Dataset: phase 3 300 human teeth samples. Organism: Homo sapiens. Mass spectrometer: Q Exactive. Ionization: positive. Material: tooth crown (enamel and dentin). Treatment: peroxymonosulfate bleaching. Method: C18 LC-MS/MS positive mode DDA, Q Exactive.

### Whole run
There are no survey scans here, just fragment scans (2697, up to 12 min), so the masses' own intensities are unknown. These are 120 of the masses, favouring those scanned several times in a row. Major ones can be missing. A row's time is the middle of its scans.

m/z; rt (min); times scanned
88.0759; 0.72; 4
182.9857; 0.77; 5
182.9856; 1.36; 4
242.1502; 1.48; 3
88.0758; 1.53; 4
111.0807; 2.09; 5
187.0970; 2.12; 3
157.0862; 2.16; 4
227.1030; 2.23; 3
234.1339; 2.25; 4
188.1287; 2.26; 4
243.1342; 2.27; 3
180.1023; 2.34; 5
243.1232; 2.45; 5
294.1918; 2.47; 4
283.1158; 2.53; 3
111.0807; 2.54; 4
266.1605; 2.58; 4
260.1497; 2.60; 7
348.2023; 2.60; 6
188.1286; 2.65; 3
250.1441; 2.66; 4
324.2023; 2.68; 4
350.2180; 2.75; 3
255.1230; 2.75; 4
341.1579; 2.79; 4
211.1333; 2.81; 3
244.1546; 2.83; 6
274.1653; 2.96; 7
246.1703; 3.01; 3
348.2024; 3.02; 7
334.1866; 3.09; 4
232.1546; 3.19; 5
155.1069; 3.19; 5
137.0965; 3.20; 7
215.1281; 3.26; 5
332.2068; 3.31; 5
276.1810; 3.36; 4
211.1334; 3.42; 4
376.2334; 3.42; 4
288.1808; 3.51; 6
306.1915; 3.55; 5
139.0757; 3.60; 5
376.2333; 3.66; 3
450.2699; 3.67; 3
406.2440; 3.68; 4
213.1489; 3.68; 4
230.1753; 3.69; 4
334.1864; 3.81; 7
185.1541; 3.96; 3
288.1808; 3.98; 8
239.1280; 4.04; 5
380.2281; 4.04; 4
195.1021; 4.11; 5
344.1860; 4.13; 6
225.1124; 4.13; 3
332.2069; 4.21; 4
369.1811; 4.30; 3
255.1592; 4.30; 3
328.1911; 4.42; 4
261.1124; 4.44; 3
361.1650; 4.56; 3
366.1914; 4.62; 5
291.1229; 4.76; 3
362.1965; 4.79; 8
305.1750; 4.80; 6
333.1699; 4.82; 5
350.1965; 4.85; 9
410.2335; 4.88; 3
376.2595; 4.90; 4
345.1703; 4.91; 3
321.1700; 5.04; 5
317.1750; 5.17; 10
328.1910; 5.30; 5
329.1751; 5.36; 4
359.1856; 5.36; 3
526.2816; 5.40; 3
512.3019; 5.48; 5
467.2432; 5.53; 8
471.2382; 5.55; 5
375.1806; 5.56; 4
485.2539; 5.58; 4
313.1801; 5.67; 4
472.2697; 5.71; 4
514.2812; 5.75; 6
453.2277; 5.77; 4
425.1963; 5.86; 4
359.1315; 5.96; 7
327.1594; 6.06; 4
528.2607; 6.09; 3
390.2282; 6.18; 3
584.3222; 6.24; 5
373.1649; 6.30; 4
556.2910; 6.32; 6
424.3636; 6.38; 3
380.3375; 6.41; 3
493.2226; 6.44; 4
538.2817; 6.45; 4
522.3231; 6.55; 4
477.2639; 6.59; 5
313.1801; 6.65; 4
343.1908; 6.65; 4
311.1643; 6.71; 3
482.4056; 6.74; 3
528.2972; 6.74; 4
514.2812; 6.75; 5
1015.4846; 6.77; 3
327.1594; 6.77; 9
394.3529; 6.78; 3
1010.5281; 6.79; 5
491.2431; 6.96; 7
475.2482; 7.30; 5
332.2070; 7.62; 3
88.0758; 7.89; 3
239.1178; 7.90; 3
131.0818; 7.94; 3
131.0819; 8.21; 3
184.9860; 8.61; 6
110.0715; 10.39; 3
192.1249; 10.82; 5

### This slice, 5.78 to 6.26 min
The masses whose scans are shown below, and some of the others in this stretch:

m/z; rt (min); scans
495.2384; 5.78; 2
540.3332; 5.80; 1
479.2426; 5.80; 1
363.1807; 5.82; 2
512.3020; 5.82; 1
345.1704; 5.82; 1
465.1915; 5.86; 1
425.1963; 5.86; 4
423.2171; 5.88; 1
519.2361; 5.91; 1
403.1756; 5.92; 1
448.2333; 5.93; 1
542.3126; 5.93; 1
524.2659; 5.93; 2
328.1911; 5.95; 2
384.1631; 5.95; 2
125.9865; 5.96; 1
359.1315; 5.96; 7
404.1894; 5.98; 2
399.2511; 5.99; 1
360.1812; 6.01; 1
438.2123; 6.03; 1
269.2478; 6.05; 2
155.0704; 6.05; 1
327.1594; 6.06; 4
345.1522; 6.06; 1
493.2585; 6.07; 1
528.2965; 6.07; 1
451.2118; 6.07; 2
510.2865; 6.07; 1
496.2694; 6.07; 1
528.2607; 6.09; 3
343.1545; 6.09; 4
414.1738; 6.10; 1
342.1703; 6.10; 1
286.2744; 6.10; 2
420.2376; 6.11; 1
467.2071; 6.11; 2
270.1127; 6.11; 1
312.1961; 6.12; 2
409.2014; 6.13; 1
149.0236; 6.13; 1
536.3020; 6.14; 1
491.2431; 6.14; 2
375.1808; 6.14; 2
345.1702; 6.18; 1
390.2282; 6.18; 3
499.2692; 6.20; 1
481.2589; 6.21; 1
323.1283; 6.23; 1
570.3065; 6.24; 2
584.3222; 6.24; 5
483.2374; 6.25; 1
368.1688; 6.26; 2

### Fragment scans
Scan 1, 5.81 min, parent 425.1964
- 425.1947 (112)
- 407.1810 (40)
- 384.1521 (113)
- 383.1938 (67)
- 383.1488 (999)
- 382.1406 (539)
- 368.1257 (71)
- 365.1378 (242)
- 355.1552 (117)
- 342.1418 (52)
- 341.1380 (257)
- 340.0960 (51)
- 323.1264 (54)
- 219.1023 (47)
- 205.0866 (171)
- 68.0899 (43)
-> Tentative composition C25H29O6+. Estimated probability 0.55.
Annotated peaks:
425.1947 = precursor
383.1488 = C22H23O6+ (C3H6 lost)
382.1406 = C22H22O6+•
365.1378 = C22H21O5+ (C3H8O lost)
355.1552 = C21H23O5+ (C4H6O lost)
341.1380 = C20H21O5+ (C5H8O lost)
219.1023 = C13H15O3+
205.0866 = C12H13O3+

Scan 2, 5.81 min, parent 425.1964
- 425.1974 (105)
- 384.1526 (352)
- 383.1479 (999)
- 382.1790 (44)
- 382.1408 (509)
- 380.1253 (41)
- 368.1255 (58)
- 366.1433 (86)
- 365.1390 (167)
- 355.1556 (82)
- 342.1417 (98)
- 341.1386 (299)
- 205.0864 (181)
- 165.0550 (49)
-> Tentative composition C25H29O6+.

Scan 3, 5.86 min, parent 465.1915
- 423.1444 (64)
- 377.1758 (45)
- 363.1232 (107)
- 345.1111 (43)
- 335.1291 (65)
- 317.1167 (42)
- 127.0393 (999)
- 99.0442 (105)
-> Low-mass fragments fit 127.0393 C6H7O3+, 99.0442 C5H7O2+. No formula scored well. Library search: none.

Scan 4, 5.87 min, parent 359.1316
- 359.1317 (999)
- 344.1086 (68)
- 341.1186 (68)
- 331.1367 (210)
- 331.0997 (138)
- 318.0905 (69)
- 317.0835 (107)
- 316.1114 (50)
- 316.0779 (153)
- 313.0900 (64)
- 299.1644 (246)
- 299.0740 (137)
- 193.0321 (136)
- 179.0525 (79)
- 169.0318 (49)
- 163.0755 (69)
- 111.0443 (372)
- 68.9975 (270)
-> Tentative composition C20H23O4S+. Estimated probability 0.64.
Annotated peaks:
359.1317 = precursor
344.1086 = C19H20O4S+•
331.1367 = C19H23O3S+ (CO lost)
331.0997 = C18H19O4S+ (C2H4 lost)
316.0779 = C17H16O4S+•
313.0900 = C18H17O3S+ (C2H6O lost)
299.1644 = C19H23O3+ (COS lost)
299.0740 = C17H15O3S+ (C3H8O lost)
193.0321 = C10H9O2S+
179.0525 = C10H11OS+
169.0318 = C8H9O2S+
163.0755 = C10H11O2+
111.0443 = C6H7O2+
68.9975 = C3HO2+

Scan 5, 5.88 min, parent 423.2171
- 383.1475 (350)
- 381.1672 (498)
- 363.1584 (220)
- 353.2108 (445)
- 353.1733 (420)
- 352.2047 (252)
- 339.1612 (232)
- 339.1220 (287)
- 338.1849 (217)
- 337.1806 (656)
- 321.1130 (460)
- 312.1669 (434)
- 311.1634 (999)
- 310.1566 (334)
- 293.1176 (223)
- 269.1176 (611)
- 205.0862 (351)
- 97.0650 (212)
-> Tentative composition C26H31O5+. Estimated probability 0.52.
Annotated peaks:
363.1584 = C23H23O4+ (C3H8O lost)
353.2108 = C23H29O3+ (C3H2O2 lost)
352.2047 = C23H28O3+•
339.1612 = C21H23O4+ (C5H8O lost)
337.1806 = C22H25O3+ (C4H6O2 lost)
321.1130 = C20H17O4+
310.1566 = C20H22O3+•
293.1176 = C19H17O3+
269.1176 = C17H17O3+
205.0862 = C12H13O3+
97.0650 = C6H9O+

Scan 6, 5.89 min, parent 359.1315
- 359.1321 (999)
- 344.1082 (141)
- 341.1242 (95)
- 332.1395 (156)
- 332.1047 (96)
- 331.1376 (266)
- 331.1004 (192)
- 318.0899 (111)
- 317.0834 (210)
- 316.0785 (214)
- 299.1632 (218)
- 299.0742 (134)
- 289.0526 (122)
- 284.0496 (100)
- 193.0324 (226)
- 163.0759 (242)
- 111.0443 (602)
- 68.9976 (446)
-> Tentative composition C20H23O4S+. Estimated probability 0.64.
Annotated peaks:
359.1321 = precursor
344.1082 = C19H20O4S+•
331.1376 = C19H23O3S+ (CO lost)
331.1004 = C18H19O4S+ (C2H4 lost)
316.0785 = C17H16O4S+•
299.0742 = C17H15O3S+ (C3H8O lost)
289.0526 = C15H13O4S+ (C5H10 lost)
193.0324 = C10H9O2S+
163.0759 = C10H11O2+
111.0443 = C6H7O2+
68.9976 = C3HO2+

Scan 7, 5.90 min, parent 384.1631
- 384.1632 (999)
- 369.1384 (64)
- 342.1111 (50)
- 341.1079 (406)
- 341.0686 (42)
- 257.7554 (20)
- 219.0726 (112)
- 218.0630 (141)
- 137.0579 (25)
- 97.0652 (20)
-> C22H26NO3S+; most likely C22H25NO3S as [M+H]+. No structure assigned. A better scan would help confirm this. Estimated probability 0.85.
Annotated peaks:
384.1632 = precursor
341.1079 = C19H19NO3S+•
219.0726 = C12H13NOS+•
97.0652 = C6H9O+

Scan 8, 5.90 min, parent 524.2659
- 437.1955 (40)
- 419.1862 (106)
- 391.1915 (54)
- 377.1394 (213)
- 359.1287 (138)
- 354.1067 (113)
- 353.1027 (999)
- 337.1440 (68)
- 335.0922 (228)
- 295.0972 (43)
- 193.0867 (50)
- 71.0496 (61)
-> Low-mass fragments fit 71.0496 C4H7O+. Formula candidates: C30H38NO7+, score 0.48. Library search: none.

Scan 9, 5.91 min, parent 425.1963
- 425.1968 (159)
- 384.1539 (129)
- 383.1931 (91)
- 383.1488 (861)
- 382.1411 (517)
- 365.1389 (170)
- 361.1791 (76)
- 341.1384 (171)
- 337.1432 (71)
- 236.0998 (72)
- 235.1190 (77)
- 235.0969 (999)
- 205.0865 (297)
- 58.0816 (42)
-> Tentative composition C25H29O6+. Another ion of the same compound would help confirm this. Estimated probability 0.68.
Annotated peaks:
425.1968 = precursor
383.1488 = C22H23O6+ (C3H6 lost)
382.1411 = C22H22O6+•
365.1389 = C22H21O5+ (C3H8O lost)
341.1384 = C20H21O5+ (C5H8O lost)
337.1432 = C21H21O4+ (C4H8O2 lost)
235.1190 = C10H19O6+
235.0969 = C13H15O4+
205.0865 = C12H13O3+

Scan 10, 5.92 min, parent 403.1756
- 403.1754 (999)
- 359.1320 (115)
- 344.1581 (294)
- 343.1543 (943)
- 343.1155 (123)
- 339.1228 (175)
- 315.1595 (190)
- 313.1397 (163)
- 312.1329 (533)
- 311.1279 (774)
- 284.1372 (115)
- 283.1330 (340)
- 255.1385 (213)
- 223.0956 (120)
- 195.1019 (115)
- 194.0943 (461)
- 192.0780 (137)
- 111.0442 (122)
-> C22H27O7+; most likely C22H26O7 as [M+H]+. No structure assigned. Estimated probability 0.95.
Annotated peaks:
403.1754 = precursor
343.1543 = C20H23O5+ (C2H4O2 lost)
339.1228 = C20H19O5+
315.1595 = C19H23O4+ (C3H4O3 lost)
311.1279 = C19H19O4+ (C3H8O3 lost)
283.1330 = C18H19O3+
255.1385 = C17H19O2+
195.1019 = C11H15O3+
194.0943 = C11H14O3+•
192.0780 = C11H12O3+•
111.0442 = C6H7O2+

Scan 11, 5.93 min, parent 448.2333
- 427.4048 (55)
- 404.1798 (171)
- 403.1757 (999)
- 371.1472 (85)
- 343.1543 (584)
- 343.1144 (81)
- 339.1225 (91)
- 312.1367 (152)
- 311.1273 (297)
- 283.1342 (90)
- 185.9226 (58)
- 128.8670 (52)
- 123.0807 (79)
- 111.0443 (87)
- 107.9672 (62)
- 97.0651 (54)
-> Mass differences fit C2H7N to 403.1757. Low-mass fragments fit 111.0443 C6H7O2+, 97.0651 C6H9O+. Formula candidates: C22H35NNaO7+, score 0.09. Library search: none.

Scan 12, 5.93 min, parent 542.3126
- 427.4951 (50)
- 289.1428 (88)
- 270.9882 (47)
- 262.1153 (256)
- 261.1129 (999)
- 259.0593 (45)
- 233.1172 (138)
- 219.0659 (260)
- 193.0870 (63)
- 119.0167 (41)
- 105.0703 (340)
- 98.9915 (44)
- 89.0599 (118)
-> Low-mass fragments fit 105.0703 C8H9+, 89.0599 C4H9O2+. No formula scored well. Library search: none.

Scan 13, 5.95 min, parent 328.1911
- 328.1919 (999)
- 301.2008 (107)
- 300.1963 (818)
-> Ion formula C20H26NO3+; adduct and structure open. Estimated probability 0.99.
Annotated peaks:
328.1919 = precursor
300.1963 = C19H26NO2+ (CO lost)

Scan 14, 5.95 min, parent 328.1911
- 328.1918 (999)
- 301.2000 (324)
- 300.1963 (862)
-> Ion formula C20H26NO3+; adduct and structure open. Estimated probability 0.99.
Annotated peaks:
328.1918 = precursor
300.1963 = C19H26NO2+ (CO lost)

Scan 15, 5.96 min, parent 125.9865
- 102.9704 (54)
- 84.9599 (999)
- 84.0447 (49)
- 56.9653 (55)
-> Probably not a sample metabolite as such: calcium adduct ion, CaC3H4NO2+. Estimated probability 0.65.

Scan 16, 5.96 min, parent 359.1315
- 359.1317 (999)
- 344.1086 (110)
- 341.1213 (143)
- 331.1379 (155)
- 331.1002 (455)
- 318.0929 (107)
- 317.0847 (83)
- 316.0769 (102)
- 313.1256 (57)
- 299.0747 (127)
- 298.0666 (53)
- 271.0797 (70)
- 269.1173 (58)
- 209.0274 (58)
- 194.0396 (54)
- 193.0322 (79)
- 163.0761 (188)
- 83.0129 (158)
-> Tentative composition C20H23O4S+. Estimated probability 0.55.
Annotated peaks:
359.1317 = precursor
344.1086 = C19H20O4S+•
341.1213 = C20H21O3S+ (H2O lost)
331.1379 = C19H23O3S+ (CO lost)
331.1002 = C18H19O4S+ (C2H4 lost)
318.0929 = C17H18O4S+•
317.0847 = C17H17O4S+ (C3H6 lost)
316.0769 = C17H16O4S+•
313.1256 = C19H21O2S+ (CH2O2 lost)
299.0747 = C17H15O3S+ (C3H8O lost)
298.0666 = C17H14O3S+•
271.0797 = C16H15O2S+ (C4H8O2 lost)
269.1173 = C17H17O3+ (C3H6OS lost)
209.0274 = C10H9O3S+
194.0396 = C10H10O2S+•
193.0322 = C10H9O2S+
163.0761 = C10H11O2+
83.0129 = C4H3O2+

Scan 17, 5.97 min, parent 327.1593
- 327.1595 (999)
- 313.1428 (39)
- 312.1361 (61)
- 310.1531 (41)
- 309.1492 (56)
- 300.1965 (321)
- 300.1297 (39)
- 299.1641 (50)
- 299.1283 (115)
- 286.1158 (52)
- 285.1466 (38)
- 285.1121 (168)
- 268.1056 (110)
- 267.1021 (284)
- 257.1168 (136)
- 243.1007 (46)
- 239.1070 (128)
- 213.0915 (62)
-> C20H23O4+; most likely C20H22O4 as [M+H]+. No structure assigned. Estimated probability 0.82.
Ranked candidates for C20H22O4 [M+H]+:
0.11 Uncinatone, CC1=C(C)C2=CC(=O)c3c(O)c4c(c(O)c3C2(C)CC1)OC(C)C4
0.06 CC(C)c1ccc2c(c1O)C(=O)CC1C3=C(CCC21C)COC3=O
0.04 5,5-Diisopropyl-2,2'-dimethylbiphenyl-3,3',4,4'-tetrone, CC1=C(C2=C(C)C(=O)C(=O)C(C(C)C)=C2)C=C(C(C)C)C(=O)C1=O
0.03 CC(C)c1cc2c(c(O)c1O)C=C1C=CC(=O)C(C)(C)C1CC2=O
0.76 something else
Annotated peaks:
327.1595 = precursor
312.1361 = C19H20O4+•
309.1492 = C20H21O3+ (H2O lost)
299.1641 = C19H23O3+ (CO lost)
299.1283 = C18H19O4+ (C2H4 lost)
285.1121 = C17H17O4+ (C3H6 lost)
267.1021 = C17H15O3+ (C3H8O lost)
257.1168 = C16H17O3+ (C4H6O lost)
239.1070 = C16H15O2+ (C4H8O2 lost)
213.0915 = C14H13O2+

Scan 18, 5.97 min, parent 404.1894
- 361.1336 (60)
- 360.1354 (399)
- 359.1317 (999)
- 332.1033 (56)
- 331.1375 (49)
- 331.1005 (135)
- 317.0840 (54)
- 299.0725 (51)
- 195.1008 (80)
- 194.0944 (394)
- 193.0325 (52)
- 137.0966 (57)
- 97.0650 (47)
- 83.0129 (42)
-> Mass differences fit C2H7N to 359.1317. Low-mass fragments fit 137.0966 C9H13O+. No formula scored well. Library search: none.

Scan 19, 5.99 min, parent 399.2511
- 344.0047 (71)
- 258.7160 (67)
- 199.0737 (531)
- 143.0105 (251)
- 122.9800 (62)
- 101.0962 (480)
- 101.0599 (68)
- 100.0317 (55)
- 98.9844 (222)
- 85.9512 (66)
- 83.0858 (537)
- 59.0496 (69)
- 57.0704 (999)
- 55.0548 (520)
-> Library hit: Tri(butoxyethyl)phosphate; C18H39O7P; [M+H]+; CCCCOCCOP(=O)(OCCOCCCC)OCCOCCCC. Regioisomers cannot be ruled out by MS2.
Annotated peaks:
199.0737 = C6H16O5P+
143.0105 = C2H8O5P+
101.0962 = C6H13O+
98.9844 = H4O4P+
83.0858 = C6H11+
59.0496 = C3H7O+
57.0704 = C4H9+
55.0548 = C4H7+

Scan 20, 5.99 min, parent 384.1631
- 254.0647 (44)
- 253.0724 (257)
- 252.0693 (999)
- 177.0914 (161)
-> C22H26NO3S+; most likely C22H25NO3S as [M+H]+. No structure assigned. Estimated probability 0.90.
Annotated peaks:
254.0647 = C15H12NOS+
252.0693 = C12H14NO3S+
177.0914 = C11H13O2+

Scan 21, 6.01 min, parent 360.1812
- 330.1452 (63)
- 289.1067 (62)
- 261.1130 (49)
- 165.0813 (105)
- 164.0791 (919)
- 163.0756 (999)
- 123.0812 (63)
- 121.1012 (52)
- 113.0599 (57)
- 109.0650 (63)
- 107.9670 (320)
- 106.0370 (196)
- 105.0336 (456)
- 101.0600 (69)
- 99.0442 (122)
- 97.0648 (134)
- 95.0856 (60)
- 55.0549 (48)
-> [M+NH4]+ of C20H22O5; probably Di(propylene glycol) dibenzoate, CC(COCC(C)OC(=O)c1ccccc1)OC(=O)c1ccccc1 or a near isomer. Estimated probability 0.76.
Ranked candidates for C20H22O5 [M+NH4]+:
0.30 Di(propylene glycol) dibenzoate, CC(COCC(C)OC(=O)c1ccccc1)OC(=O)c1ccccc1
0.14 2-(2-benzoyloxypropoxy)propyl benzoate, CC(COC(=O)c1ccccc1)OCC(C)OC(=O)c1ccccc1
0.05 2-(1-benzoyloxypropan-2-yloxy)propyl benzoate, CC(COC(=O)c1ccccc1)OC(C)COC(=O)c1ccccc1
0.04 3-(3-benzoyloxypropoxy)propyl benzoate, O=C(OCCCOCCCOC(=O)c1ccccc1)c1ccccc1
0.47 something else
Annotated peaks:
289.1067 = C16H17O5+ (C4H9N lost)
261.1130 = C15H17O4+ (C5H9NO lost)
163.0756 = C10H11O2+
121.1012 = C9H13+
113.0599 = C6H9O2+
109.0650 = C7H9O+
105.0336 = C7H5O+
101.0600 = C5H9O2+
99.0442 = C5H7O2+
97.0648 = C6H9O+
95.0856 = C7H11+
55.0549 = C4H7+

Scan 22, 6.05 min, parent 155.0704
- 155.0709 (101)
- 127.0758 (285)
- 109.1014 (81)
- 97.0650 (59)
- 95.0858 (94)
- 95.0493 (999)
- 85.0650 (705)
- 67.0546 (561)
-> Ion formula C8H11O3+; adduct and structure open. Estimated probability 1.00.
Annotated peaks:
155.0709 = precursor
127.0758 = C7H11O2+ (CO lost)
97.0650 = C6H9O+ (C2H2O2 lost)
95.0493 = C6H7O+ (C2H4O2 lost)
85.0650 = C5H9O+ (C3H2O2 lost)
67.0546 = C5H7+ (C3H4O3 lost)

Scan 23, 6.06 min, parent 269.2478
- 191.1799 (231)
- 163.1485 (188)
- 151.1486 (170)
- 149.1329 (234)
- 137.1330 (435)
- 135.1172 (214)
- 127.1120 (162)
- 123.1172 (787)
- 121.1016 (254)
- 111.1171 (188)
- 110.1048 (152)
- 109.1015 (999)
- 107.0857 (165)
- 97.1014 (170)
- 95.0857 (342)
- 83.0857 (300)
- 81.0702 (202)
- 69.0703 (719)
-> C17H33O2+; most likely C17H32O2 as [M+H]+. No structure assigned. Estimated probability 0.86.
Ranked candidates for C17H32O2 [M+H]+:
0.16 CC(O)CC1C(C)(O)CCC2C(C)(C)CCCC21C
0.84 something else
Annotated peaks:
191.1799 = C14H23+
151.1486 = C11H19+
137.1330 = C10H17+
135.1172 = C10H15+
127.1120 = C8H15O+
123.1172 = C9H15+
121.1016 = C9H13+
111.1171 = C8H15+
109.1015 = C8H13+
107.0857 = C8H11+
97.1014 = C7H13+
95.0857 = C7H11+
83.0857 = C6H11+
81.0702 = C6H9+
69.0703 = C5H9+

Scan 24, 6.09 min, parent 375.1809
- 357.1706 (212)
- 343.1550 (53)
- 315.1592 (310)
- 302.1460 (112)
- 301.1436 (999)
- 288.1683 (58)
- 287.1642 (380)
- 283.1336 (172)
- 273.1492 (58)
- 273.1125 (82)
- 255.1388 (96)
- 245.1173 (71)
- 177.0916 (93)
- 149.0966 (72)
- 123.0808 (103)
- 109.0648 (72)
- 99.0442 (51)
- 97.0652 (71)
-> Ion formula C21H27O6+; adduct and structure open. Estimated probability 1.00.
Annotated peaks:
357.1706 = C21H25O5+ (H2O lost)
343.1550 = C20H23O5+ (CH4O lost)
315.1592 = C19H23O4+ (C2H4O2 lost)
301.1436 = C18H21O4+ (C3H6O2 lost)
287.1642 = C18H23O3+ (C3H4O3 lost)
283.1336 = C18H19O3+ (C3H8O3 lost)
273.1492 = C17H21O3+
273.1125 = C16H17O4+
255.1388 = C17H19O2+
245.1173 = C15H17O3+
177.0916 = C11H13O2+
149.0966 = C10H13O+
109.0648 = C7H9O+
99.0442 = C5H7O2+
97.0652 = C6H9O+

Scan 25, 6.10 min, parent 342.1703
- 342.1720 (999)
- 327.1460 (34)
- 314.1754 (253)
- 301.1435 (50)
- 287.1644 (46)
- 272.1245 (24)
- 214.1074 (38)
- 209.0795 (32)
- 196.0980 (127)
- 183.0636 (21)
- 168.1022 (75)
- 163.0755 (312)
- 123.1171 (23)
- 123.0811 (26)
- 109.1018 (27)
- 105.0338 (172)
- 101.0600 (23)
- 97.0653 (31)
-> Ion formula C20H24NO4+; adduct and structure open. Estimated probability 0.97.
Annotated peaks:
342.1720 = precursor
327.1460 = C19H21NO4+•
314.1754 = C19H24NO3+ (CO lost)
301.1435 = C18H21O4+ (C2H3N lost)
287.1644 = C18H23O3+ (C2HNO lost)
214.1074 = C10H16NO4+
196.0980 = C10H14NO3+
168.1022 = C9H14NO2+
163.0755 = C10H11O2+
123.1171 = C9H15+
109.1018 = C8H13+
105.0338 = C7H5O+
101.0600 = C5H9O2+
97.0653 = C6H9O+

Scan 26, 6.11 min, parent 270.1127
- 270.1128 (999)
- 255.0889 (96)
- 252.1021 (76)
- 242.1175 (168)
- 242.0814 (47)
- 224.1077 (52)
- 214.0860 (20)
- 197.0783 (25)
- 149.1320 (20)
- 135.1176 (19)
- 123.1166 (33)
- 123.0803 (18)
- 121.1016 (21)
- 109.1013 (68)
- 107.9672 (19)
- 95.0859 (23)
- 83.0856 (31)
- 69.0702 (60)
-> C16H16NO3+; most likely C16H15NO3 as [M+H]+. No structure assigned. Estimated probability 0.72.
Annotated peaks:
270.1128 = precursor
255.0889 = C15H13NO3+•
252.1021 = C16H14NO2+ (H2O lost)
242.1175 = C15H16NO2+ (CO lost)
242.0814 = C14H12NO3+ (C2H4 lost)
224.1077 = C15H14NO+ (CH2O2 lost)
214.0860 = C13H12NO2+ (C3H4O lost)
95.0859 = C7H11+
83.0856 = C6H11+
69.0702 = C5H9+

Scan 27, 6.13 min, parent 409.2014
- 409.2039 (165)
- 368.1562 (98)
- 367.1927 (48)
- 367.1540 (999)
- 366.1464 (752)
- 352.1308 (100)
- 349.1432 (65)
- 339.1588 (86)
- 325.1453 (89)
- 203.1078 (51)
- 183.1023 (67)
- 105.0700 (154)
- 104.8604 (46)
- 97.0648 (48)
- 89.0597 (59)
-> Tentative composition C25H29O5+. Estimated probability 0.55.
Annotated peaks:
409.2039 = precursor
367.1927 = C23H27O4+ (C2H2O lost)
367.1540 = C22H23O5+ (C3H6 lost)
366.1464 = C22H22O5+•
349.1432 = C22H21O4+ (C3H8O lost)
339.1588 = C21H23O4+ (C4H6O lost)
325.1453 = C20H21O4+ (C5H8O lost)
203.1078 = C13H15O2+
183.1023 = C10H15O3+
105.0700 = C8H9+
97.0648 = C6H9O+

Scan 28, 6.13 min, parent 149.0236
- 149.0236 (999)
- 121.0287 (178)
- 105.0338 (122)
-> Ion formula C8H5O3+; adduct and structure open. Estimated probability 1.00.
Annotated peaks:
149.0236 = precursor
121.0287 = C7H5O2+ (CO lost)
105.0338 = C7H5O+ (CO2 lost)

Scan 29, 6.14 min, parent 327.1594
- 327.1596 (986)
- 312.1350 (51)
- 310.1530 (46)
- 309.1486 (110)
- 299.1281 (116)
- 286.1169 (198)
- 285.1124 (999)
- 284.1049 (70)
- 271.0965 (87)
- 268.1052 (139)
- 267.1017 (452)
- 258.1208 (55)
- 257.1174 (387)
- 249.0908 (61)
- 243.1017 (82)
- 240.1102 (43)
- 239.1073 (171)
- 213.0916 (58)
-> Ion formula C20H23O4+; adduct and structure open. Estimated probability 1.00.
Annotated peaks:
327.1596 = precursor
309.1486 = C20H21O3+ (H2O lost)
299.1281 = C18H19O4+ (C2H4 lost)
285.1124 = C17H17O4+ (C3H6 lost)
271.0965 = C16H15O4+ (C4H8 lost)
267.1017 = C17H15O3+ (C3H8O lost)
257.1174 = C16H17O3+ (C4H6O lost)
249.0908 = C17H13O2+
243.1017 = C15H15O3+ (C5H8O lost)
239.1073 = C16H15O2+ (C4H8O2 lost)
213.0916 = C14H13O2+

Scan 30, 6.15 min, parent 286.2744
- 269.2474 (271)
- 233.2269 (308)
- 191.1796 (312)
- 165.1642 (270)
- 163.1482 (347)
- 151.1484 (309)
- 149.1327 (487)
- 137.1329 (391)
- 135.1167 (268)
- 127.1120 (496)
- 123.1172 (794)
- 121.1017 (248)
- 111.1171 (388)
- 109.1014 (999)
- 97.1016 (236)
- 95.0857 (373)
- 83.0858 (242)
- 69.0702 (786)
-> Comes out with scan 23, and the two masses fit one molecule, C17H32O2, as [M+H]+ there and [M+NH4]+ here. The ion is then C17H36NO2+.
Annotated peaks:
269.2474 = C17H33O2+ (NH3 lost)
233.2269 = C17H29+ (2 H2O + NH3 lost)
191.1796 = C14H23+
151.1484 = C11H19+
149.1327 = C11H17+
137.1329 = C10H17+
135.1167 = C10H15+
127.1120 = C8H15O+
123.1172 = C9H15+
121.1017 = C9H13+
111.1171 = C8H15+
109.1014 = C8H13+
97.1016 = C7H13+
95.0857 = C7H11+
83.0858 = C6H11+
69.0702 = C5H9+

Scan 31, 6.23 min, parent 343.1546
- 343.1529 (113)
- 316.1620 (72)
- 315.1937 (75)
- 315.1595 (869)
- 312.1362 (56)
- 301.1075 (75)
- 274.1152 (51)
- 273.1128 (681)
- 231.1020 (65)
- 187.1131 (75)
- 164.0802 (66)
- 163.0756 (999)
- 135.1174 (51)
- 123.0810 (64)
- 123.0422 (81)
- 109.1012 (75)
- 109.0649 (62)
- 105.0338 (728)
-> Ion formula C20H23O5+; adduct and structure open. Estimated probability 1.00.
Annotated peaks:
343.1529 = precursor
315.1595 = C19H23O4+ (CO lost)
301.1075 = C17H17O5+ (C3H6 lost)
273.1128 = C16H17O4+ (C4H6O lost)
231.1020 = C14H15O3+
187.1131 = C13H15O+
163.0756 = C10H11O2+
135.1174 = C10H15+
109.1012 = C8H13+
109.0649 = C7H9O+
105.0338 = C7H5O+

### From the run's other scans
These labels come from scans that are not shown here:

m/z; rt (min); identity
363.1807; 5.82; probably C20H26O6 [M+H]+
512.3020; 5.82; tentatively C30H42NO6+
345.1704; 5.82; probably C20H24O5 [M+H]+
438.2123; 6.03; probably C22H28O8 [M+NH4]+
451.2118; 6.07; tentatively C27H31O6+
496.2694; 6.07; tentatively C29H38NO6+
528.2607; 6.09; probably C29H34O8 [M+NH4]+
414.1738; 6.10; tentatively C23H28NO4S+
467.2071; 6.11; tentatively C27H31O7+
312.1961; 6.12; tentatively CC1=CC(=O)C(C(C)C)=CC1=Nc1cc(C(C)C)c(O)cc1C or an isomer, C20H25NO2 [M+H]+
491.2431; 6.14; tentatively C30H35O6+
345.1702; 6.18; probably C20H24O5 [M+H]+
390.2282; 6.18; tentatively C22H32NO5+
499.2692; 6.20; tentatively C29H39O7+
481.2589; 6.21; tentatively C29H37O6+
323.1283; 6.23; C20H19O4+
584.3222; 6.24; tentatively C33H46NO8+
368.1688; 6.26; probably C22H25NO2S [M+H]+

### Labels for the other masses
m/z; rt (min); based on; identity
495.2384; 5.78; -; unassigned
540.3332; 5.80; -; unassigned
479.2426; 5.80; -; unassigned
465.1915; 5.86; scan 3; unassigned
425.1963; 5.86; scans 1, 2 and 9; tentatively C25H29O6+
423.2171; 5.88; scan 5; tentatively C26H31O5+
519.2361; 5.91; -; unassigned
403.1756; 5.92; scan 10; probably C22H26O7 [M+H]+
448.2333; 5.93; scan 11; unassigned
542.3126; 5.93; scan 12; unassigned
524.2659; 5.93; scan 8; unassigned
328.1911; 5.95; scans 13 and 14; C20H26NO3+
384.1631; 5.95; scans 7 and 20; probably C22H25NO3S [M+H]+
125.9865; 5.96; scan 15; probably a calcium adduct ion
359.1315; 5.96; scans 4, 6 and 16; tentatively C20H23O4S+
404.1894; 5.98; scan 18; unassigned
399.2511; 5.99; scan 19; putatively Tri(butoxyethyl)phosphate, C18H39O7P [M+H]+, usually a lab contaminant
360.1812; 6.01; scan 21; likely Di(propylene glycol) dibenzoate or an isomer, C20H22O5 [M+NH4]+, usually a lab contaminant
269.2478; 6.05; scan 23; probably C17H32O2 [M+H]+
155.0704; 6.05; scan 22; C8H11O3+
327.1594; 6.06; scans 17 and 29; probably C20H22O4 [M+H]+
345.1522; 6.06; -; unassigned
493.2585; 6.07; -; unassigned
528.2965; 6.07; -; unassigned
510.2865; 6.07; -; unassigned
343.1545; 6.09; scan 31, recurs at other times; C20H23O5+ (perhaps background, or a peak's tail)
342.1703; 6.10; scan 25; C20H24NO4+
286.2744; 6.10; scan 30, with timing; probably [M+NH4]+ of the molecule that gives 269.2478 (C17H32O2)
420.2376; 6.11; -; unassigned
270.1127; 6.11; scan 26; probably C16H15NO3 [M+H]+
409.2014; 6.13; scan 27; tentatively C25H29O5+
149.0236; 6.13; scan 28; C8H5O3+
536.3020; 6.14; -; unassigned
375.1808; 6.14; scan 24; C21H27O6+
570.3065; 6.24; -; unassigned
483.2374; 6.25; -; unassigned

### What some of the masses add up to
- At 6.05 min, 2 masses probably come from one molecule, C17H32O2: 269.2478 [M+H]+ and 286.2744 [M+NH4]+.